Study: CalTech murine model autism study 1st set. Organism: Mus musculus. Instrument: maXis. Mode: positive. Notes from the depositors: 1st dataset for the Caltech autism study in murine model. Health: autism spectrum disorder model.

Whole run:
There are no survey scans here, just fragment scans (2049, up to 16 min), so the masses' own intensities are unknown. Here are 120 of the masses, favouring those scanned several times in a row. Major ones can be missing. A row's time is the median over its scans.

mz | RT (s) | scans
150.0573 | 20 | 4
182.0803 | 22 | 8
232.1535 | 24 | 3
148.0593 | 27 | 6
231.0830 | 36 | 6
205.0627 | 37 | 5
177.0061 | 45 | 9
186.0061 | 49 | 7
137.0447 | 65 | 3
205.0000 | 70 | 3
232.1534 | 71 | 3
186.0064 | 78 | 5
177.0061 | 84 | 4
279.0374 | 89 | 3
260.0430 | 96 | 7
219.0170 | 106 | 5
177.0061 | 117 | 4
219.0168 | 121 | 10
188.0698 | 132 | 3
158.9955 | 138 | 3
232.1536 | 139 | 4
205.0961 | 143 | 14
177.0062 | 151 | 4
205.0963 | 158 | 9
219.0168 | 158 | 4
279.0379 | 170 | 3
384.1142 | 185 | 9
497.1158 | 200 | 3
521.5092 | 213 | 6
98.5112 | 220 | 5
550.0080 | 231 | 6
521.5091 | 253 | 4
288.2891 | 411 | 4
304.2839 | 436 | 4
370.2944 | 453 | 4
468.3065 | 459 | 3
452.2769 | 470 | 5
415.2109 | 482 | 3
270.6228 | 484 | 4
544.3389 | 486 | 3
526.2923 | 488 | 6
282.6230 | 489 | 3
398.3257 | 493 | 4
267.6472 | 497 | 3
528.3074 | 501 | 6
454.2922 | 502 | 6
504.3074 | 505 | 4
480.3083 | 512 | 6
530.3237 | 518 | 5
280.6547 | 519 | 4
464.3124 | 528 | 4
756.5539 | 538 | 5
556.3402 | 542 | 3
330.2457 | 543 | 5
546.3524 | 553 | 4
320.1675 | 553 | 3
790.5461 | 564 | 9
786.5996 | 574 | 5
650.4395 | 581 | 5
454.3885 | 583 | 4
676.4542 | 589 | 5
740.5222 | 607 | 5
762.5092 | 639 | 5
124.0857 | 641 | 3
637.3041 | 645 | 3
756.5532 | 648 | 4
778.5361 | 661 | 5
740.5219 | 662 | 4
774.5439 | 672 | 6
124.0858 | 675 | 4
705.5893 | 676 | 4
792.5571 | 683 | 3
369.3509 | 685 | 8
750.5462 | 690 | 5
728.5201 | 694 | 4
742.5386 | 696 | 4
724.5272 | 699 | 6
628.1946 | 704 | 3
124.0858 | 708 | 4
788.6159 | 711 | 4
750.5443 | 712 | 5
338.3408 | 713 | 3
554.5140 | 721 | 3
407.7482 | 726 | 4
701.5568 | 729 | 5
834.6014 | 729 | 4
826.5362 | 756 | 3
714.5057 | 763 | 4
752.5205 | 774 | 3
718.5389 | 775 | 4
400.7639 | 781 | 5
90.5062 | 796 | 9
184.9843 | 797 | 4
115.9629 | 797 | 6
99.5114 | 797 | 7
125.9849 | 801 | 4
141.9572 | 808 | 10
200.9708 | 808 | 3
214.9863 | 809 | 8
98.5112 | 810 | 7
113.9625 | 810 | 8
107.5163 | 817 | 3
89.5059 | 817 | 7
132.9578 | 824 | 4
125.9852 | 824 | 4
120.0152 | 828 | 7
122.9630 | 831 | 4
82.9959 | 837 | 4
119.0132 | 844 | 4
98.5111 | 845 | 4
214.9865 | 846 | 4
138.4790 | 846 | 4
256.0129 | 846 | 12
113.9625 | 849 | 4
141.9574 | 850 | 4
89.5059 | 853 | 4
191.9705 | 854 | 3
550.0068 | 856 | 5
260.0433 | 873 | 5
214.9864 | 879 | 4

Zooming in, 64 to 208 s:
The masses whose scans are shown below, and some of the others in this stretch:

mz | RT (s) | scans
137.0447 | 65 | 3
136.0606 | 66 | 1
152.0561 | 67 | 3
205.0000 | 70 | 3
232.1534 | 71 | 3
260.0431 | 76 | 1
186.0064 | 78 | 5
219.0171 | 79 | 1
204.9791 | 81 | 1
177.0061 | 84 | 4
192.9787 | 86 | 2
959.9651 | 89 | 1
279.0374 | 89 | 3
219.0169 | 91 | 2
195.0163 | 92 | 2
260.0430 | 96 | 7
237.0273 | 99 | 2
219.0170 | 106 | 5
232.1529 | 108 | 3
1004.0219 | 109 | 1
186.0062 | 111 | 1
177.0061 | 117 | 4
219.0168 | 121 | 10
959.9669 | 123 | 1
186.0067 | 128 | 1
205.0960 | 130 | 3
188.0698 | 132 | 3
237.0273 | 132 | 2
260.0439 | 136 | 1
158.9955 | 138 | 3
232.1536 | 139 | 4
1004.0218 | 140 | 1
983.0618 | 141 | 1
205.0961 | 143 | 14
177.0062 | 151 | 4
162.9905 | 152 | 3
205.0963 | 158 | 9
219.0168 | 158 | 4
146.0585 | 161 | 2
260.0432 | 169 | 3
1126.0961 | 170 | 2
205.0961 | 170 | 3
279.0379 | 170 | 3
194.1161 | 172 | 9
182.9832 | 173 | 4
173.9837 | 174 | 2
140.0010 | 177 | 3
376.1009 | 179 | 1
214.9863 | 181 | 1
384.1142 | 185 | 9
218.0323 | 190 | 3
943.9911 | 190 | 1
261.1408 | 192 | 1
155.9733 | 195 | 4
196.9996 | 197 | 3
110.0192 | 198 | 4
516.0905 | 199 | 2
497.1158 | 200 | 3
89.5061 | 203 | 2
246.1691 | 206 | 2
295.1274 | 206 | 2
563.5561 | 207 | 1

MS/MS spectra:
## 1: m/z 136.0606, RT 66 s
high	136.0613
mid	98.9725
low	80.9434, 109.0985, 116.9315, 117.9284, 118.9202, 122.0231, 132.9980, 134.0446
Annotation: Ion formula probably C5H6N5+. A better scan would help confirm this.

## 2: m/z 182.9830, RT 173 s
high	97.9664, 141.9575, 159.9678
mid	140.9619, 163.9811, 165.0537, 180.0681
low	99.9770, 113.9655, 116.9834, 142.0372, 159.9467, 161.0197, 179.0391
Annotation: Reads as inorganic or metal-containing ion. (p = 0.80)

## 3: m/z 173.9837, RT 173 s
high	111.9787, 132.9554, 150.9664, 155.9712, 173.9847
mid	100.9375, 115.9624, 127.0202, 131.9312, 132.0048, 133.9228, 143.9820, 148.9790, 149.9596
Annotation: Reads as inorganic or metal-containing ion. A better scan would help confirm this. (p = 0.70)

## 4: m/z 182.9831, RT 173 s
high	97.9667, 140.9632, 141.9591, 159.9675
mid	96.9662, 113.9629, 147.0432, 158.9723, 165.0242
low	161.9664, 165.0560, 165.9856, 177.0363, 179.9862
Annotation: Reads as inorganic or metal-containing ion. (p = 0.80)

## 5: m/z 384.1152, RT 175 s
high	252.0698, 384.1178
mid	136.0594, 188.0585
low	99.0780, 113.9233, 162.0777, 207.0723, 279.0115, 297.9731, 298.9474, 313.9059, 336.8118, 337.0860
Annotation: Likely S-N6-succinyladenosine, O=C(O)CC(Nc1ncnc2c1ncn2C1OC(CO)C(O)C1O)C(=O)O (C14H17N5O8, [M+H]+). (p = 0.79).
Chance of each structure for C14H17N5O8 [M+H]+:
- S-N6-succinyladenosine, O=C(O)CC(Nc1ncnc2c1ncn2C1OC(CO)C(O)C1O)C(=O)O, p=79%
- not listed, p=21%
Fragment ions:
- 136.0594: C4H10NO4+
- 162.0777: C7H8N5+
- 188.0585: C10H8N2O2+•
- 207.0723: C5H11N4O5+
- 252.0698: C8H14NO8+
- 384.1178: precursor

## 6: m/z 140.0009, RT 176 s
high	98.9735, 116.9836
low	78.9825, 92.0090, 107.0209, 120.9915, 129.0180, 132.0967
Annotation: Reads as inorganic or metal-containing ion. (p = 0.80)

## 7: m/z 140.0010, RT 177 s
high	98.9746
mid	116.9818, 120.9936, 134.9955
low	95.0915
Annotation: Reads as inorganic or metal-containing ion. (p = 0.80)

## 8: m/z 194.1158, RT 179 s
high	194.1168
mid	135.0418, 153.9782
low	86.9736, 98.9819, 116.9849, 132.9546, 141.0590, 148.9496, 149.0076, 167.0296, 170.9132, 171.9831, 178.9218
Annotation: Ion formula probably C11H16NO2+. A better scan would help confirm this.

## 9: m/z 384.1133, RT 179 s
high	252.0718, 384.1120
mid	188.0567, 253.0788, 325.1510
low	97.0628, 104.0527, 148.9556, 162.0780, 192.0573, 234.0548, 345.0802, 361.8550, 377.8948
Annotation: Likely S-N6-succinyladenosine, O=C(O)CC(Nc1ncnc2c1ncn2C1OC(CO)C(O)C1O)C(=O)O (C14H17N5O8, [M+H]+). (p = 0.79).
Chance of each structure for C14H17N5O8 [M+H]+:
- S-N6-succinyladenosine, O=C(O)CC(Nc1ncnc2c1ncn2C1OC(CO)C(O)C1O)C(=O)O, p=79%
- not listed, p=21%
Fragment ions:
- 188.0567: C8H6N5O+
- 252.0718: C9H10N5O4+ (*n1cnc2c(NC(CC(=O)O)C(=O)O)ncnc21)
- 384.1120: precursor

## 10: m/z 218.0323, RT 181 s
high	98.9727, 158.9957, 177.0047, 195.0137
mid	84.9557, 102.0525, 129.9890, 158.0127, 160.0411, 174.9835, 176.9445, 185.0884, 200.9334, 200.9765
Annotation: Ion formula probably C7H9ClN3O3+.

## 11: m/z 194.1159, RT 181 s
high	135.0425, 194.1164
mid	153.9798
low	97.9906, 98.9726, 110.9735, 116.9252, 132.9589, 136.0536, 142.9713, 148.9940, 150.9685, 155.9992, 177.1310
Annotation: Ion formula probably C11H16NO2+. A better scan would help confirm this.

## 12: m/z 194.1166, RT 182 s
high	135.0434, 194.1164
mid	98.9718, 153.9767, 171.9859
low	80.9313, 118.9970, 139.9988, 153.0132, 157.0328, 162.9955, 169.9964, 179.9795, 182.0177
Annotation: Ion formula probably C11H16NO2+.

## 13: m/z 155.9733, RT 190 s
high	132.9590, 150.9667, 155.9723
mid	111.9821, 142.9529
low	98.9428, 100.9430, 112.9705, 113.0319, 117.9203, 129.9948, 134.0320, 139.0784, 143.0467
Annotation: Reads as inorganic or metal-containing ion. (p = 0.80)

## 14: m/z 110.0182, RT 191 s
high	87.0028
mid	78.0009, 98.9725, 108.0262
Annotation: Reads as inorganic or metal-containing ion. A better scan would help confirm this. (p = 0.79)

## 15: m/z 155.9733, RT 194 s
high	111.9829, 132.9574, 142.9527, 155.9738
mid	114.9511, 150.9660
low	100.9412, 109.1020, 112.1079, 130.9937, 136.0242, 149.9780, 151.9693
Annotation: Reads as inorganic or metal-containing ion. (p = 0.80)

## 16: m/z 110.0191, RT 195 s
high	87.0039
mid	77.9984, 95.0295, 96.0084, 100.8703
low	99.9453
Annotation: Reads as inorganic or metal-containing ion. A better scan would help confirm this. (p = 0.80)

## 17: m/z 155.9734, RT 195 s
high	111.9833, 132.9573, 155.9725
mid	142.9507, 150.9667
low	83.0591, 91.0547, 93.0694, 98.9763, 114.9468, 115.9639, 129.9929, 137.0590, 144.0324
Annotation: Reads as inorganic or metal-containing ion. (p = 0.80)

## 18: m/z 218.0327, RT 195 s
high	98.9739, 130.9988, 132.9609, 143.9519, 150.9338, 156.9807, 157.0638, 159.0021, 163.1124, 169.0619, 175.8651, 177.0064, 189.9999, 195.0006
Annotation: Neutral losses: C2H4 to 189.9999. Formula: undetermined. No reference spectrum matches.

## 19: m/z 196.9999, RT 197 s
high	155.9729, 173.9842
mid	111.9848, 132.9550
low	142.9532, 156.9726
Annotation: Reads as inorganic or metal-containing ion. (p = 0.80)

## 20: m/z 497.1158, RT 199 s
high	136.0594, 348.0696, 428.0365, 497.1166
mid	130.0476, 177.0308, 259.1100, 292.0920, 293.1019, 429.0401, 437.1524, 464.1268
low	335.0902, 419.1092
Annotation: C18H22N6O9P+; most likely C18H21N6O9P as [M+H]+. No structure assigned.

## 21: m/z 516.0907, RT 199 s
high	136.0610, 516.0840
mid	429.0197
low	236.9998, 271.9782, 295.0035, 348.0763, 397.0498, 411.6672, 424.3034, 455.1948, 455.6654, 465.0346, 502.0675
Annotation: Ion formula probably C14H24N5O12P2+. A better scan would help confirm this. (p = 0.57).
Chance of each structure for C14H23N5O12P2 [M+H]+:
- CC(O)C(O)COP(=O)(O)OP(=O)(O)OCC1OC(n2cnc3c(N)ncnc32)C(O)C1O, p=27%
- not listed, p=73%
Fragment ions:
- 429.0197: C10H15N4O11P2+ (C4H9NO lost)
- 516.0840: precursor

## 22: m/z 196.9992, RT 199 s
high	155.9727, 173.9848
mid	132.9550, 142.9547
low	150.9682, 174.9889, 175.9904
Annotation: Reads as inorganic or metal-containing ion. (p = 0.80)

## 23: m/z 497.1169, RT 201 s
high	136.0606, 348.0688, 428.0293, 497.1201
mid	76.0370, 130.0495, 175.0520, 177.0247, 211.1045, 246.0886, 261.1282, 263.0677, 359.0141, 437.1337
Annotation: C18H22N6O9P+; most likely C18H21N6O9P as [M+H]+. No structure assigned.

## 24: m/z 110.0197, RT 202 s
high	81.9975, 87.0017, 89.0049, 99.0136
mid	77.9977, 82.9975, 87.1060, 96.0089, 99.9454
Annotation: Reads as inorganic or metal-containing ion. A better scan would help confirm this. (p = 0.74)

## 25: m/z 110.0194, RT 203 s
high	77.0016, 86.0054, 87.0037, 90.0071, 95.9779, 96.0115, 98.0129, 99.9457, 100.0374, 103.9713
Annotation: Reads as inorganic or metal-containing ion. A better scan would help confirm this. (p = 0.80)

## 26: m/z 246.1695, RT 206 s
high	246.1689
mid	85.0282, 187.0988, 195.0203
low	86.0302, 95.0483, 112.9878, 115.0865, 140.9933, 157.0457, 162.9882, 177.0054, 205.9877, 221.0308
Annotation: Ion formula probably C12H24NO4+.

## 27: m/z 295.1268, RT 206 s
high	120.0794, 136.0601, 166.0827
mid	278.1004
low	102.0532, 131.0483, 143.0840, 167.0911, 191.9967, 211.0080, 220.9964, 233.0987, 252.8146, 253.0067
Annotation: Neutral losses: NH3 to 278.1004, C5H7NO3 to 166.0827. Tentative formulas, best first: C14H19N2O5+, score 0.49. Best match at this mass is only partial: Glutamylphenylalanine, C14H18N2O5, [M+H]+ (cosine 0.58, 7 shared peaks).

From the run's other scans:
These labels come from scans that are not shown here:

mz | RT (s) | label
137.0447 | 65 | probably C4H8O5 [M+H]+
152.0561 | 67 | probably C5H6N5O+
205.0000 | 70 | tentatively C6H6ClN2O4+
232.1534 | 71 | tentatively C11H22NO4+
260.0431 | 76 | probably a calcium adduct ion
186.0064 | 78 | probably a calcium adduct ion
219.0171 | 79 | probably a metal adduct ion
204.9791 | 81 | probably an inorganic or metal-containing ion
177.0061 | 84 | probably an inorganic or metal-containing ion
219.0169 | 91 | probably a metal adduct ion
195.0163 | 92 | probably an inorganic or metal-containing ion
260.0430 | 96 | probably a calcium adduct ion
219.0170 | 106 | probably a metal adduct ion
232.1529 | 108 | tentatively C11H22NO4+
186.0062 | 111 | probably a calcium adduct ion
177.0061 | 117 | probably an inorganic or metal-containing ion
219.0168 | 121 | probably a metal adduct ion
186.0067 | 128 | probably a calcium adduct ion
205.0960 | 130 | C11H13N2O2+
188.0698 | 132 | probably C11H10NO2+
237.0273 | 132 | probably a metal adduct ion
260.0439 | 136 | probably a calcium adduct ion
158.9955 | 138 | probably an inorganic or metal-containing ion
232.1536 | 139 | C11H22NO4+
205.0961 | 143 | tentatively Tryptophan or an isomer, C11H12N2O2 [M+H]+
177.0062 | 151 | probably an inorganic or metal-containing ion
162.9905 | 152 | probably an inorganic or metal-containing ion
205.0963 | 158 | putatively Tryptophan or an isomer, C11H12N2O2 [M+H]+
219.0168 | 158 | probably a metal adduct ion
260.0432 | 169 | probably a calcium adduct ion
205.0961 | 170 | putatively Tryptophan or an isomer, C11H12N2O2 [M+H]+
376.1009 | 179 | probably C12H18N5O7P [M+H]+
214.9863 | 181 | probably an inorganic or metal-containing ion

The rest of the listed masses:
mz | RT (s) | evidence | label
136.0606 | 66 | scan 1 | tentatively C5H6N5+
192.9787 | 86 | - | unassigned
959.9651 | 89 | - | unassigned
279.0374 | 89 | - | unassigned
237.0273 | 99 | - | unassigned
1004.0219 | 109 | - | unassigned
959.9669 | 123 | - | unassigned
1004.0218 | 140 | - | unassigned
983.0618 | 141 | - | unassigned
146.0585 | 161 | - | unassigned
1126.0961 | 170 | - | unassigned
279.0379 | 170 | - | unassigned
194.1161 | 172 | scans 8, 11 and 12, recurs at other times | tentatively C11H16NO2+ (perhaps background, or a peak's tail)
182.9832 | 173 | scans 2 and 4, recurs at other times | probably an inorganic or metal-containing ion (perhaps background, or a peak's tail)
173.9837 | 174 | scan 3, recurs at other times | probably an inorganic or metal-containing ion (perhaps background, or a peak's tail)
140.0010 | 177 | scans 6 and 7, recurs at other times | probably an inorganic or metal-containing ion (perhaps background, or a peak's tail)
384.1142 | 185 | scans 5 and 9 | likely S-N6-succinyladenosine, C14H17N5O8 [M+H]+
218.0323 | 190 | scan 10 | tentatively C7H9ClN3O3+
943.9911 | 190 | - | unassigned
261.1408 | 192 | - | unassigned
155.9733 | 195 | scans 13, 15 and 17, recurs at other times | probably an inorganic or metal-containing ion (perhaps background, or a peak's tail)
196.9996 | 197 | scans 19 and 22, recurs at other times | probably an inorganic or metal-containing ion (perhaps background, or a peak's tail)
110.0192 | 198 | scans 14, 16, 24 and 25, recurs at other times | probably an inorganic or metal-containing ion (perhaps background, or a peak's tail)
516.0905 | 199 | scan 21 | tentatively C14H24N5O12P2+
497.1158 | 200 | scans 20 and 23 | probably C18H21N6O9P [M+H]+
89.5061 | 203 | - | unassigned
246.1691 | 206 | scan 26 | tentatively C12H24NO4+
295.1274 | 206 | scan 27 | unassigned
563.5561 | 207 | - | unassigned